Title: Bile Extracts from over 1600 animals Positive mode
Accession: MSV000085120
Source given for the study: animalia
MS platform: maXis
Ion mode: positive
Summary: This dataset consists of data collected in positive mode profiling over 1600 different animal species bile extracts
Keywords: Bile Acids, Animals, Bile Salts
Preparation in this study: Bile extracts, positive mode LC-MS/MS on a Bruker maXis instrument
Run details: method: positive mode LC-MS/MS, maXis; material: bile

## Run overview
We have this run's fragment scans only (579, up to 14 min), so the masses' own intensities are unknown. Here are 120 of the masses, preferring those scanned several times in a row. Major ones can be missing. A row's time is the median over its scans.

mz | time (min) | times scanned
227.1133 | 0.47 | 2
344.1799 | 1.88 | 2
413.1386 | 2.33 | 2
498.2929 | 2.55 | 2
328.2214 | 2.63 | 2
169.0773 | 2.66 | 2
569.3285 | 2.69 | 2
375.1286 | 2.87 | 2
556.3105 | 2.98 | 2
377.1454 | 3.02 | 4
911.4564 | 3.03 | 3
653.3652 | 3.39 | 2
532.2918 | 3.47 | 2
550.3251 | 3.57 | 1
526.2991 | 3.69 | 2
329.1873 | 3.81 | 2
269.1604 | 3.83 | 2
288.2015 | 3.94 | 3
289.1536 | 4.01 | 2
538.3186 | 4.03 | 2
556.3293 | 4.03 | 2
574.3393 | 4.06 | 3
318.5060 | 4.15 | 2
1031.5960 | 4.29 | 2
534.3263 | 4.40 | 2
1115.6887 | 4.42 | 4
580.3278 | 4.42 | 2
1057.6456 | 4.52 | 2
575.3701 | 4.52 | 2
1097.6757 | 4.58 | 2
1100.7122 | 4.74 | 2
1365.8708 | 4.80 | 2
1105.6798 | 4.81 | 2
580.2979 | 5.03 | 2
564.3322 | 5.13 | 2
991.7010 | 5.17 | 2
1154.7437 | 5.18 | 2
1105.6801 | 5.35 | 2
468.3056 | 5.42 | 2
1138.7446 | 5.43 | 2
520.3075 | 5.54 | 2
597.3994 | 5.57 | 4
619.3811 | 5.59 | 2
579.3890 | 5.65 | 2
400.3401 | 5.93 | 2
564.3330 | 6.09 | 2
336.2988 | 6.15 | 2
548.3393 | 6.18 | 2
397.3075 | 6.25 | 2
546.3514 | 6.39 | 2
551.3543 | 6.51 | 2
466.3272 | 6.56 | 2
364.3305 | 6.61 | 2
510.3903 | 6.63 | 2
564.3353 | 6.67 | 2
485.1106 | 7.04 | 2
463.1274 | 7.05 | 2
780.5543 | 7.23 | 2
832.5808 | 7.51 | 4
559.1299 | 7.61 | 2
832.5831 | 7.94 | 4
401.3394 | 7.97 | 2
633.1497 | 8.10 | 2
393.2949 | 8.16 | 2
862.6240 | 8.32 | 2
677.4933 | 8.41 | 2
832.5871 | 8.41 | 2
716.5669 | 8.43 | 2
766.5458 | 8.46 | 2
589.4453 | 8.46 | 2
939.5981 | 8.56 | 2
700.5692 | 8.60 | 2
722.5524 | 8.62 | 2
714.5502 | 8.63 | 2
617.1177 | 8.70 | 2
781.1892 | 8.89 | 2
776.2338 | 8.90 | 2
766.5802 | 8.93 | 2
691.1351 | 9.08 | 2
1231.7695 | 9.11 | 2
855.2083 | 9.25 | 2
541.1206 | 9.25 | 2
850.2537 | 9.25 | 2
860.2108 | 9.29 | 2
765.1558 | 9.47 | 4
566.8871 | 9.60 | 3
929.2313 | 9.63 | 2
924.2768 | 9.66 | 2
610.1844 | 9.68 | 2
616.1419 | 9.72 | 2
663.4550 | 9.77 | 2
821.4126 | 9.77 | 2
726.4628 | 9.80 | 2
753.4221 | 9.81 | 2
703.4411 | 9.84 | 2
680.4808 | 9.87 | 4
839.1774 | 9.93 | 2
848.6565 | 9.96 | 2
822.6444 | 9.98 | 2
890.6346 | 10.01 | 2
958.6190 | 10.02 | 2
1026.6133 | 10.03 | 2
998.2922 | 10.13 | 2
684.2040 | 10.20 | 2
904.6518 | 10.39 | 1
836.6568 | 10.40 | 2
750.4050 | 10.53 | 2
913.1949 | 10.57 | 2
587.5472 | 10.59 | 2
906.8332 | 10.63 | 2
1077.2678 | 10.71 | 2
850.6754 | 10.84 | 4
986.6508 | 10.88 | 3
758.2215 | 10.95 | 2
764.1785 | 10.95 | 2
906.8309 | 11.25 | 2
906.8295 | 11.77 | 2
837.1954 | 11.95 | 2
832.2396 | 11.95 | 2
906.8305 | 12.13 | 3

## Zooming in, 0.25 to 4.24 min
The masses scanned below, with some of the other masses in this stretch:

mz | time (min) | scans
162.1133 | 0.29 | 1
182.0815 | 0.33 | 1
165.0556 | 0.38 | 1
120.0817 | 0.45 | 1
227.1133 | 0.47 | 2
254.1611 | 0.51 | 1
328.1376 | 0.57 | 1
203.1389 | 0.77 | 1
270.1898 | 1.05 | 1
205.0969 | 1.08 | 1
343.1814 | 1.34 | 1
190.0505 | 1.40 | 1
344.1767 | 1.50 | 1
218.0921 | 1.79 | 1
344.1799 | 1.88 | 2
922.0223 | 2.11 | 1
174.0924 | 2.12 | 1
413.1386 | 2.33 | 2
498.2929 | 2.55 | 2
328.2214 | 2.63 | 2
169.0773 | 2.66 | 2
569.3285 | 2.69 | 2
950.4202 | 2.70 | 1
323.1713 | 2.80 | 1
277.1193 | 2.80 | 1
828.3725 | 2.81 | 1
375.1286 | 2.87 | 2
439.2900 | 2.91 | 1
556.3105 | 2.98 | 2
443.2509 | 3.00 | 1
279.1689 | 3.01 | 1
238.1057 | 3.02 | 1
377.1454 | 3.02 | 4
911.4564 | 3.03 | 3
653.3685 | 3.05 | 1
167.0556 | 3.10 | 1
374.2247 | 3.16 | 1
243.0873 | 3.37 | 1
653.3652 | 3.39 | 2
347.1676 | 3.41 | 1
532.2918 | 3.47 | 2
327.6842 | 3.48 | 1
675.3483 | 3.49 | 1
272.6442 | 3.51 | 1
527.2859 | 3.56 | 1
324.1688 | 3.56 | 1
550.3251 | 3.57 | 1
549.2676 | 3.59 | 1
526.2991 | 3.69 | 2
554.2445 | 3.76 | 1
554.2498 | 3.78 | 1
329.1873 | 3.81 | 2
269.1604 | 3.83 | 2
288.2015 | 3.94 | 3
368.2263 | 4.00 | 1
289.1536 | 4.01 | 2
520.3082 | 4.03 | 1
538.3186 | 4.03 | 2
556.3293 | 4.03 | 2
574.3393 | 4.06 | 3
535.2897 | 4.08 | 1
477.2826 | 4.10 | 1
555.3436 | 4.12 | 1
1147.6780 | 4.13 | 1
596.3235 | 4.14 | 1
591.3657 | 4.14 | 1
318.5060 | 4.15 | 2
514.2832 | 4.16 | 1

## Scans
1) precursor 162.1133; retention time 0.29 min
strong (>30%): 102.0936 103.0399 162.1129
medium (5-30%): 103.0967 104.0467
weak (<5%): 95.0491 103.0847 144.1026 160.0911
Composition C7H16NO3+; not identified further. A better scan would help confirm this.

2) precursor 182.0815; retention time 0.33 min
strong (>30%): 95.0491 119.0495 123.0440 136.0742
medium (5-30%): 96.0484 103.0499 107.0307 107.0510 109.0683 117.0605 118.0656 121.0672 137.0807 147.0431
Ion C9H12NO3+, likely [M+H]+ of C9H11NO3; structure open. A better scan would help confirm this.
Annotated peaks:
  147.0431 C9H7O2+
  123.0440 C7H7O2+
  119.0495 C8H7O+
  118.0656 C8H8N+
  95.0491 C6H7O+

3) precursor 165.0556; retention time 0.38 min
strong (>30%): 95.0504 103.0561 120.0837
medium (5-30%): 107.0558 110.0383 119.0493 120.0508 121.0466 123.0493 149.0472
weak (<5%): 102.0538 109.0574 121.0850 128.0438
Tentative composition C9H9O3+. A better scan would help confirm this. Some main peaks are unassigned, so the spectrum may be mixed.

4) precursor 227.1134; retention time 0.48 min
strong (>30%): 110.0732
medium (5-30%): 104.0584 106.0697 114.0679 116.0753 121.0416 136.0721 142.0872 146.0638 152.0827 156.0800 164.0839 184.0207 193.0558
Tentatively Carnosine, NCCC(=O)NC(Cc1cnc[nH]1)C(=O)O or a related isomer (C9H14N4O3, [M+H]+).
Chance of each structure for C9H14N4O3 [M+H]+:
  Carnosine, NCCC(=O)NC(Cc1cnc[nH]1)C(=O)O (28%)
  Alanylhistidine, CC(N)C(=O)NC(Cc1cnc[nH]1)C(=O)O (9%)
  not listed (63%)
Annotated peaks:
  152.0827 C7H10N3O+
  142.0872 C7H12NO2+
  136.0721 C3H10N3O3+

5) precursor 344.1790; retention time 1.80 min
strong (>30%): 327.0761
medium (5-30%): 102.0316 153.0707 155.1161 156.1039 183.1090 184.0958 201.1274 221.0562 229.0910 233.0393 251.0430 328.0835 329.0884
Tentative composition C15H26N3O6+. A better scan would help confirm this. Some main peaks are unassigned, so the spectrum may be mixed.

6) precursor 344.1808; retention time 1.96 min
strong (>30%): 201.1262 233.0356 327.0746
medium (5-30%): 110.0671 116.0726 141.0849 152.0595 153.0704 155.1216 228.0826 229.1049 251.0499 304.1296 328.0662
Tentative composition C15H26N3O6+. A better scan would help confirm this. Some main peaks are unassigned, so the spectrum may be mixed.

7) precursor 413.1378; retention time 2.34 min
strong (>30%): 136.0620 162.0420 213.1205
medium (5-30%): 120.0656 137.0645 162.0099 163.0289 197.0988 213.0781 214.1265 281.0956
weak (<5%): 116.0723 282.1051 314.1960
Formula C15H20N6O8, ion [M+H]+. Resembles N6-Threonylcarbamoyladenosine (n1cnc2c(ncn2C2OC(CO)C(O)C2O)c1NC(=O)NC(C(=O)O)C(C)O) but not peak for peak; possibly an isomer. Belongs to Nucleosides, nucleotides, and analogues / Purine nucleosides.
Annotated peaks:
  282.1051 C7H16N5O7+
  281.0956 C9H17N2O8+
  162.0420 C6H4N5O+
  120.0656 C4H10NO3+

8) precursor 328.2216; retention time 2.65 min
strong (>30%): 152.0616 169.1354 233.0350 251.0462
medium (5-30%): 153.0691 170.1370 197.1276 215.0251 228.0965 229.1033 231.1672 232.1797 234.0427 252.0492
Tentative composition C16H30N3O4+. A better scan would help confirm this.

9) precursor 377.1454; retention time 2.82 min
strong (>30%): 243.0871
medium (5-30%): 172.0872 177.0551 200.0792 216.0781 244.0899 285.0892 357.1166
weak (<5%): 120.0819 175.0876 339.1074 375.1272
Riboflavin, Cc1cc2nc3c(=O)[nH]c(=O)nc-3n(CC(O)C(O)C(O)CO)c2cc1C; C17H20N4O6, [M+H]+. No standard was run. Likely class: Pteridines and derivatives.
Chance of each structure for C17H20N4O6 [M+H]+:
  Riboflavin, Cc1cc2nc3c(=O)[nH]c(=O)nc-3n(CC(O)C(O)C(O)CO)c2cc1C (90%)
  not listed (10%)
Annotated peaks:
  285.0892 C15H13N2O4+
  216.0781 C11H10N3O2+
  177.0551 C10H9O3+
  175.0876 C10H11N2O+
  172.0872 C10H10N3+

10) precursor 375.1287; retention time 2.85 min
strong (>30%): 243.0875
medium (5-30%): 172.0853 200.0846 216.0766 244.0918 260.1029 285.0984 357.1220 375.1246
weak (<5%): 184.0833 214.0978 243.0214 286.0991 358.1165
Ion C17H19N4O6+, likely [M+H]+ of C17H18N4O6; structure open.
Chance of each structure for C17H18N4O6 [M+H]+:
  Cc1cc2nc3c(=O)[nH]c(=O)nc-3n(CC(O)C(O)C(=O)CO)c2cc1C (27%)
  Cc1cc2nc3c(=O)[nH]c(=O)nc-3n(CC3OC(O)C(O)C3O)c2cc1C (6%)
  not listed (67%)
Annotated peaks:
  357.1220 C17H17N4O5+
  285.0984 C14H13N4O3+
  260.1029 C13H14N3O3+
  243.0875 C12H11N4O2+
  216.0766 C11H10N3O2+
  214.0978 C12H12N3O+

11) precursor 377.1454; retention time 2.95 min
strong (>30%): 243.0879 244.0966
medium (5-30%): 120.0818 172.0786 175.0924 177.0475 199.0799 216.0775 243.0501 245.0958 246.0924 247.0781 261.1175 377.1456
Tentatively Riboflavin, Cc1cc2nc3c(=O)[nH]c(=O)nc-3n(CC(O)C(O)C(O)CO)c2cc1C (C17H20N4O6, [M+H]+).
Chance of each structure for C17H20N4O6 [M+H]+:
  Riboflavin, Cc1cc2nc3c(=O)[nH]c(=O)nc-3n(CC(O)C(O)C(O)CO)c2cc1C (58%)
  not listed (42%)
Annotated peaks:
  377.1456 precursor
  261.1175 C9H17N4O5+
  244.0966 C14H14NO3+
  243.0501 C11H7N4O3+
  216.0775 C11H10N3O2+
  120.0818 C8H10N+

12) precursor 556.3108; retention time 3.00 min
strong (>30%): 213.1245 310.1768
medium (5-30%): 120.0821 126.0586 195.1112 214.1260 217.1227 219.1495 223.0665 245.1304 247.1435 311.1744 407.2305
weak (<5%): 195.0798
Ion C29H42N5O6+, likely [M+H]+ of C29H41N5O6; structure open. Likely class: Polypeptides.
Chance of each structure for C29H41N5O6 [M+H]+:
  CC(C)C(NC(=O)C(N)Cc1ccccc1)C(=O)N1CCCC1C(=O)N1CCCC1C(=O)N1CCCC1C(=O)O (in silico) (10%)
  CC(C)C(N)C(=O)NC(Cc1ccccc1)C(=O)N1CCCC1C(=O)N1CCCC1C(=O)N1CCCC1C(=O)O (in silico) (4%)
  not listed (86%)
Annotated peaks:
  310.1768 C15H24N3O4+
  247.1435 C14H19N2O2+
  223.0665 C5H11N4O6+
  219.1495 C13H19N2O+
  217.1227 C14H17O2+
  213.1245 C10H17N2O3+
  195.0798 C14H11O+
  120.0821 C8H10N+

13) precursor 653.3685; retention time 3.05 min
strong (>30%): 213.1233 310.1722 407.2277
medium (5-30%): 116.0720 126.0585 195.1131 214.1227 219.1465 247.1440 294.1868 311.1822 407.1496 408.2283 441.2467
Tentative composition C34H49N6O7+.
Annotated peaks:
  310.1722 C10H24N5O6+
  294.1868 C20H24NO+
  247.1440 C14H19N2O2+
  219.1465 C8H19N4O3+
  214.1227 C14H16NO+
  213.1233 C10H17N2O3+
  195.1131 C10H15N2O2+
  116.0720 C5H10NO2+

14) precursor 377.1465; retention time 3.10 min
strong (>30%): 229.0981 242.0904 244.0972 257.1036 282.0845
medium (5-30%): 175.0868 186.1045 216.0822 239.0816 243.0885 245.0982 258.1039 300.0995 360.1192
Likely Riboflavin, Cc1cc2nc3c(=O)[nH]c(=O)nc-3n(CC(O)C(O)C(O)CO)c2cc1C (C17H20N4O6, [M+H]+). Likely class: Pteridines and derivatives.
Chance of each structure for C17H20N4O6 [M+H]+:
  Riboflavin, Cc1cc2nc3c(=O)[nH]c(=O)nc-3n(CC(O)C(O)C(O)CO)c2cc1C (74%)
  not listed (26%)
Annotated peaks:
  360.1192 C17H18N3O6+
  300.0995 C15H14N3O4+
  244.0972 C14H14NO3+
  239.0816 C14H11N2O2+
  229.0981 C13H13N2O2+
  216.0822 C16H10N+
  175.0868 C10H11N2O+

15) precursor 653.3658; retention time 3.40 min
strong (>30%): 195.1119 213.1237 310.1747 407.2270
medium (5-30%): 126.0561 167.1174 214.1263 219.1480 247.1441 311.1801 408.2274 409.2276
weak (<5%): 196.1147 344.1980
Tentative composition C34H49N6O7+.
Annotated peaks:
  409.2276 C23H29N4O3+
  247.1441 C14H19N2O2+
  213.1237 C10H17N2O3+
  167.1174 C9H15N2O+
  126.0561 C6H8NO2+

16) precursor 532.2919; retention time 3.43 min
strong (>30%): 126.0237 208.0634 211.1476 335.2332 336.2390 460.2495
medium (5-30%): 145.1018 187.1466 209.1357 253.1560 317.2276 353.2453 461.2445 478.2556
Ion C26H46NO8S+, likely [M+H]+ of C26H45NO8S; structure open. Likely class: Steroids and steroid derivatives.
Annotated peaks:
  353.2453 C24H33O2+
  211.1476 C16H19+
  209.1357 C13H21S+
  208.0634 C7H14NO4S+
  187.1466 C14H19+
  145.1018 C11H13+
  126.0237 C2H8NO3S+

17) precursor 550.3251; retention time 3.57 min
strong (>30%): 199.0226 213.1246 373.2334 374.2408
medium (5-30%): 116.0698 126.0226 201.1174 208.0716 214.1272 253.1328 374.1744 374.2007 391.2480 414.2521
By mass alone: 116.0698 C5H10NO2+.

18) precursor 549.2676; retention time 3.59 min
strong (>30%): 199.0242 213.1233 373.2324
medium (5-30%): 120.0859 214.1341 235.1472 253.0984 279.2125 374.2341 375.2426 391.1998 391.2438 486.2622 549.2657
Tentative composition C27H42NaO10+. Another ion of the same compound would help confirm this.
Annotated peaks:
  549.2657 precursor
  391.2438 C21H36NaO5+
  391.1998 C18H31O9+
  373.2324 C21H34NaO4+
  279.2125 C21H27+
  213.1233 C13H18NaO+
  199.0242 C8H7O6+

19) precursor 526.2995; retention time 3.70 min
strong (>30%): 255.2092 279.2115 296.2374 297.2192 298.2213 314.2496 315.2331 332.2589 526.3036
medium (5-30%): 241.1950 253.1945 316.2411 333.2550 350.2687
Precursor loses C6H8O6 to 350.2687. Tentative formulas, best first: C31H44NO4S+, score 0.08.

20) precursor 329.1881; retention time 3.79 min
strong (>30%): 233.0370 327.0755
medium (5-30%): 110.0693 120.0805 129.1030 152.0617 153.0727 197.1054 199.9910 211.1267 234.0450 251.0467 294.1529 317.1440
Tentative composition C19H25N2O3+. A better scan would help confirm this. Some main peaks are unassigned, so the spectrum may be mixed.

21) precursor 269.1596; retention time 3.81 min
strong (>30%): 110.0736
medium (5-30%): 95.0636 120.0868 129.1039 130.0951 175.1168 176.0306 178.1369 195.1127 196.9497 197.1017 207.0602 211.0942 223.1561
Tentatively Histidinyl-Isoleucine, CCC(C)C(NC(=O)C(N)Cc1c[nH]cn1)C(=O)O or a related isomer (C12H20N4O3, [M+H]+). Likely class: Carboxylic acids and derivatives.
Chance of each structure for C12H20N4O3 [M+H]+:
  Histidinyl-Isoleucine, CCC(C)C(NC(=O)C(N)Cc1c[nH]cn1)C(=O)O (9%)
  Histidinyl-Leucine, CC(C)CC(NC(=O)C(N)Cc1c[nH]cn1)C(=O)O (5%)
  not listed (86%)
Annotated peaks:
  223.1561 C11H19N4O+
  197.1017 C8H13N4O2+
  195.1127 C10H15N2O2+
  129.1039 C6H13N2O+

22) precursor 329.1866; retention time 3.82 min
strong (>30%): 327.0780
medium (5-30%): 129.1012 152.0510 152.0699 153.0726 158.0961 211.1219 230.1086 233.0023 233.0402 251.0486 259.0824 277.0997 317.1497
Tentative composition C19H25N2O3+. A better scan would help confirm this. Some main peaks are unassigned, so the spectrum may be mixed.

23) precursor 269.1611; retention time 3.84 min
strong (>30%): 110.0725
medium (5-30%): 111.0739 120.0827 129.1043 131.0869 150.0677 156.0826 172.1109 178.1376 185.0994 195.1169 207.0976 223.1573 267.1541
Tentatively Histidinyl-Isoleucine, CCC(C)C(NC(=O)C(N)Cc1c[nH]cn1)C(=O)O or a related isomer (C12H20N4O3, [M+H]+). Likely class: Carboxylic acids and derivatives. A better scan would help confirm this.
Chance of each structure for C12H20N4O3 [M+H]+:
  Histidinyl-Isoleucine, CCC(C)C(NC(=O)C(N)Cc1c[nH]cn1)C(=O)O (6%)
  Histidinyl-Leucine, CC(C)CC(NC(=O)C(N)Cc1c[nH]cn1)C(=O)O (4%)
  not listed (90%)
Annotated peaks:
  223.1573 C11H19N4O+
  156.0826 C11H10N+
  131.0869 C10H11+
  110.0725 C5H8N3+

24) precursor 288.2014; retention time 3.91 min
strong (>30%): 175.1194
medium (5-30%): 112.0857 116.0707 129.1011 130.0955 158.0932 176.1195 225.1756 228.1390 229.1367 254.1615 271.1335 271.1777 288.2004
Tentative composition C12H26N5O3+. Likely class: Carboxylic acids and derivatives. A better scan would help confirm this.
Annotated peaks:
  288.2004 precursor
  271.1777 C12H23N4O3+
  254.1615 C11H20N5O2+
  176.1195 C10H14N3+
  175.1194 C6H15N4O2+
  158.0932 C6H12N3O2+
  116.0707 C5H10NO2+
  112.0857 C5H10N3+

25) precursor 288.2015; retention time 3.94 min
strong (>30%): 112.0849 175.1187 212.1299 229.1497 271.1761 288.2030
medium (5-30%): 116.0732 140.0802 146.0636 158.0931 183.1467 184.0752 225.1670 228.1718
Ion C12H26N5O3+, likely [M+H]+ of C12H25N5O3; structure open. Likely class: Carboxylic acids and derivatives.
Annotated peaks:
  288.2030 precursor
  271.1761 C12H23N4O3+
  228.1718 C11H22N3O2+
  175.1187 C6H15N4O2+
  158.0931 C6H12N3O2+

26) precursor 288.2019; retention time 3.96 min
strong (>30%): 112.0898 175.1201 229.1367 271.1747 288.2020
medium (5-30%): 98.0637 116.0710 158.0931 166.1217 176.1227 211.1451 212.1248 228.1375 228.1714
Tentative composition C12H26N5O3+. Likely class: Carboxylic acids and derivatives. A better scan would help confirm this.
Annotated peaks:
  288.2020 precursor
  271.1747 C12H23N4O3+
  228.1714 C11H22N3O2+
  211.1451 C11H19N2O2+
  175.1201 C6H15N4O2+
  158.0931 C6H12N3O2+
  116.0710 C5H10NO2+

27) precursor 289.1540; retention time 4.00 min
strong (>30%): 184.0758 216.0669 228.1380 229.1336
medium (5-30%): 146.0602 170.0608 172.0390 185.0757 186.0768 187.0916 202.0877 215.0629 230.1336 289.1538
Precursor loses C2H4O2 to 229.1336. Tentative formulas, best first: C16H21N2O3+, score 0.96. Top candidate: [M+H]+ of C16H20N2O3. If C16H21N2O3+: assigned product ions: 229.1336 C14H17N2O+, 228.1380 C15H18NO+, 216.0669 C12H10NO3+, 202.0877 C12H12NO2+, 184.0758 C12H10NO+, 172.0390 C10H6NO2+, 170.0608 C11H8NO+, 146.0602 C9H8NO+.

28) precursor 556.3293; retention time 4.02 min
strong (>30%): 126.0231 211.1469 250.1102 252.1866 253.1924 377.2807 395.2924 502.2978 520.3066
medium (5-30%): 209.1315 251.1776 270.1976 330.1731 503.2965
Composition C29H50NO7S+; not identified further. Likely class: Steroids and steroid derivatives.
Annotated peaks:
  520.3066 C29H46NO5S+
  502.2978 C29H44NO4S+
  395.2924 C27H39O2+
  377.2807 C27H37O+
  330.1731 C16H28NO4S+
  251.1776 C19H23+
  211.1469 C16H19+
  209.1315 C16H17+
  126.0231 C2H8NO3S+

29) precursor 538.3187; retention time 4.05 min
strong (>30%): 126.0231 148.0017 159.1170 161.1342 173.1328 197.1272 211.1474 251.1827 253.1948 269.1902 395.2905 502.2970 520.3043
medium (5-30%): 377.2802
Composition C29H48NO6S+; not identified further. Likely class: Steroids and steroid derivatives.
Annotated peaks:
  502.2970 C29H44NO4S+
  269.1902 C19H25O+
  253.1948 C19H25+
  251.1827 C16H27S+
  211.1474 C16H19+
  173.1328 C13H17+
  161.1342 C12H17+
  159.1170 C12H15+
  126.0231 C2H8NO3S+

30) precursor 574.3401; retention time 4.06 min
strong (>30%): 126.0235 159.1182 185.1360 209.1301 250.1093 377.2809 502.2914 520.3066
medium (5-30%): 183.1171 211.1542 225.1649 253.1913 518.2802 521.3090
Ion C29H52NO8S+, likely [M+H]+ of C29H51NO8S; structure open. Likely class: Steroids and steroid derivatives.
Annotated peaks:
  518.2802 C25H44NO8S+
  377.2809 C27H37O+
  225.1649 C17H21+
  185.1360 C11H21S+
  183.1171 C14H15+
  159.1182 C12H15+
  126.0235 C2H8NO3S+

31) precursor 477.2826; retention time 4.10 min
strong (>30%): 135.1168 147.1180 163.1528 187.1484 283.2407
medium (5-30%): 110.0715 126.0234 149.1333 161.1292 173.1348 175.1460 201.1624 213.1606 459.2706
Tentative composition C27H41O7+.
Annotated peaks:
  459.2706 C27H39O6+
  283.2407 C21H31+
  201.1624 C15H21+
  187.1484 C14H19+
  149.1333 C11H17+
  147.1180 C11H15+
  135.1168 C10H15+

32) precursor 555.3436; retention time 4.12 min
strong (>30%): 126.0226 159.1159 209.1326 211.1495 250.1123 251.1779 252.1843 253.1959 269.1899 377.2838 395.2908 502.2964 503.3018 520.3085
Tentative composition C29H51N2O6S+. Another ion of the same compound would help confirm this.
Annotated peaks:
  520.3085 C29H46NO5S+
  502.2964 C29H44NO4S+
  269.1899 C19H25O+
  253.1959 C19H25+
  250.1123 C10H20NO4S+
  211.1495 C16H19+
  159.1159 C12H15+
  126.0226 C2H8NO3S+

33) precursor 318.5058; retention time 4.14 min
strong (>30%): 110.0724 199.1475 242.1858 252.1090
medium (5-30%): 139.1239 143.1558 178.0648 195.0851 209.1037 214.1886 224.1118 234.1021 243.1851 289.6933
Not annotated.

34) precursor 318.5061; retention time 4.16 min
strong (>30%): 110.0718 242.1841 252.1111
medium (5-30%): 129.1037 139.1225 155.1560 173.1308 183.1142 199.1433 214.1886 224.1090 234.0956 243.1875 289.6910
Unassigned.

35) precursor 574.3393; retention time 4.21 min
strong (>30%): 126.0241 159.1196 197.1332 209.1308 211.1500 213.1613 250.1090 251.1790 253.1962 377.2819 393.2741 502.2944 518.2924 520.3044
Ion C29H52NO8S+, likely [M+H]+ of C29H51NO8S; structure open. Likely class: Steroids and steroid derivatives.
Annotated peaks:
  377.2819 C27H37O+
  253.1962 C19H25+
  251.1790 C19H23+
  209.1308 C16H17+
  197.1332 C15H17+
  159.1196 C9H19S+

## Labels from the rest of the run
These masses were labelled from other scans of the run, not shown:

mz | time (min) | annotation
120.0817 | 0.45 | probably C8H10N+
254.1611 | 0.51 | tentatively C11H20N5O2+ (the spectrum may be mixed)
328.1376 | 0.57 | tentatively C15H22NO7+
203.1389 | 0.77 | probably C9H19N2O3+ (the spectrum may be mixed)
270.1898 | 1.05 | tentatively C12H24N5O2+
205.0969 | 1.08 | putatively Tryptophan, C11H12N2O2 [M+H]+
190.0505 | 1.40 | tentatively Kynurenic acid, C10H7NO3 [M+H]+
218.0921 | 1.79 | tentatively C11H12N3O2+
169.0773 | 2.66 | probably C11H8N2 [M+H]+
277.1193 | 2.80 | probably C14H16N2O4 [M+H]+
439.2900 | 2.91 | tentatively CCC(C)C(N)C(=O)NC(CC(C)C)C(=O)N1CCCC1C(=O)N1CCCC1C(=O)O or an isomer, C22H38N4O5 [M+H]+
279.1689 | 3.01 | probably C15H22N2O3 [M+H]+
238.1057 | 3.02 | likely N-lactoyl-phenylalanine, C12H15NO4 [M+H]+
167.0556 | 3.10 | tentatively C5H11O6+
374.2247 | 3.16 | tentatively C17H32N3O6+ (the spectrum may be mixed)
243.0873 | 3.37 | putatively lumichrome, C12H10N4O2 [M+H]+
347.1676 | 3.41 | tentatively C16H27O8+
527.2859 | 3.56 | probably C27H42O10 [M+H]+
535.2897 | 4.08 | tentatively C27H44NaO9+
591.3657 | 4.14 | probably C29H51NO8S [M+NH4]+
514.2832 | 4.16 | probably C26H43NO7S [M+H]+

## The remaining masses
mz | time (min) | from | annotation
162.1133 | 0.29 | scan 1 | probably C7H16NO3+
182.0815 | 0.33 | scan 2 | probably C9H11NO3 [M+H]+
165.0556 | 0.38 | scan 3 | tentatively C9H9O3+ (the spectrum may be mixed)
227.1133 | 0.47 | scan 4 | tentatively Carnosine or an isomer, C9H14N4O3 [M+H]+
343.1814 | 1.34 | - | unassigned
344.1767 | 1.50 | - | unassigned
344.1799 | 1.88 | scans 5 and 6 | tentatively C15H26N3O6+ (the spectrum may be mixed)
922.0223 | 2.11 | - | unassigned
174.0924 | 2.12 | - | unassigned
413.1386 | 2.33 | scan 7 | tentatively N6-Threonylcarbamoyladenosine or an isomer, C15H20N6O8 [M+H]+
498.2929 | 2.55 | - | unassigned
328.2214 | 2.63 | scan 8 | tentatively C16H30N3O4+
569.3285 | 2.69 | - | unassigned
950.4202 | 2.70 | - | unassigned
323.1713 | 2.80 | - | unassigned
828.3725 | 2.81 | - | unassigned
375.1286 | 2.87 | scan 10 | probably C17H18N4O6 [M+H]+
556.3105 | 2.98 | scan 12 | probably C29H41N5O6 [M+H]+
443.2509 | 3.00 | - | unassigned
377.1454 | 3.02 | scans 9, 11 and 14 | Riboflavin, C17H20N4O6 [M+H]+
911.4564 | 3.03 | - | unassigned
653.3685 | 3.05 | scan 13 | tentatively C34H49N6O7+
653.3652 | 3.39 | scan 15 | tentatively C34H49N6O7+
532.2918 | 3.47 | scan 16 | probably C26H45NO8S [M+H]+
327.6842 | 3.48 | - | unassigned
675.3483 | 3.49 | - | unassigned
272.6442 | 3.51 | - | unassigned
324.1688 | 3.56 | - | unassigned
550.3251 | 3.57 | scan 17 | unassigned
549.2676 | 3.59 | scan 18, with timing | probably [M+Na]+ of the molecule that gives 527.2859 (C27H42O10)
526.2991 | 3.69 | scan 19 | unassigned
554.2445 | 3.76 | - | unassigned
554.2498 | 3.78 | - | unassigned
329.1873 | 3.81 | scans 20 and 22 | tentatively C19H25N2O3+ (the spectrum may be mixed)
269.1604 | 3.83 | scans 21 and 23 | tentatively Histidinyl-Isoleucine or an isomer, C12H20N4O3 [M+H]+
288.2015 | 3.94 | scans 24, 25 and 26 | probably C12H25N5O3 [M+H]+
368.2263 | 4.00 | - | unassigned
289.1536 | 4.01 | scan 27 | unassigned
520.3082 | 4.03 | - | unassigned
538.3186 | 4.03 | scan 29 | C29H48NO6S+
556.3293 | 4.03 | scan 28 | C29H50NO7S+
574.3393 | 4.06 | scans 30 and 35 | probably C29H51NO8S [M+H]+
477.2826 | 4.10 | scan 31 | tentatively C27H41O7+
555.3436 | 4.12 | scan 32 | tentatively C29H51N2O6S+
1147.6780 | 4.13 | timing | probably [2M+H]+ of the molecule that gives 591.3657 (C29H51NO8S)
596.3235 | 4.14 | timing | probably [M+Na]+ of the molecule that gives 574.3393 (C29H51NO8S)
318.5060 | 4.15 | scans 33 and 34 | unassigned

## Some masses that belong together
- At 3.56 min, 2 masses probably come from one molecule, C27H42O10: 527.2859 [M+H]+ and 549.2676 [M+Na]+.
- At 4.06 min, 2 masses probably come from one molecule, C29H51NO8S: 574.3393 [M+H]+ and 596.3235 [M+Na]+.
- At 4.14 min, 2 masses probably come from one molecule, C29H51NO8S: 591.3657 [M+NH4]+ and 1147.6780 [2M+H]+.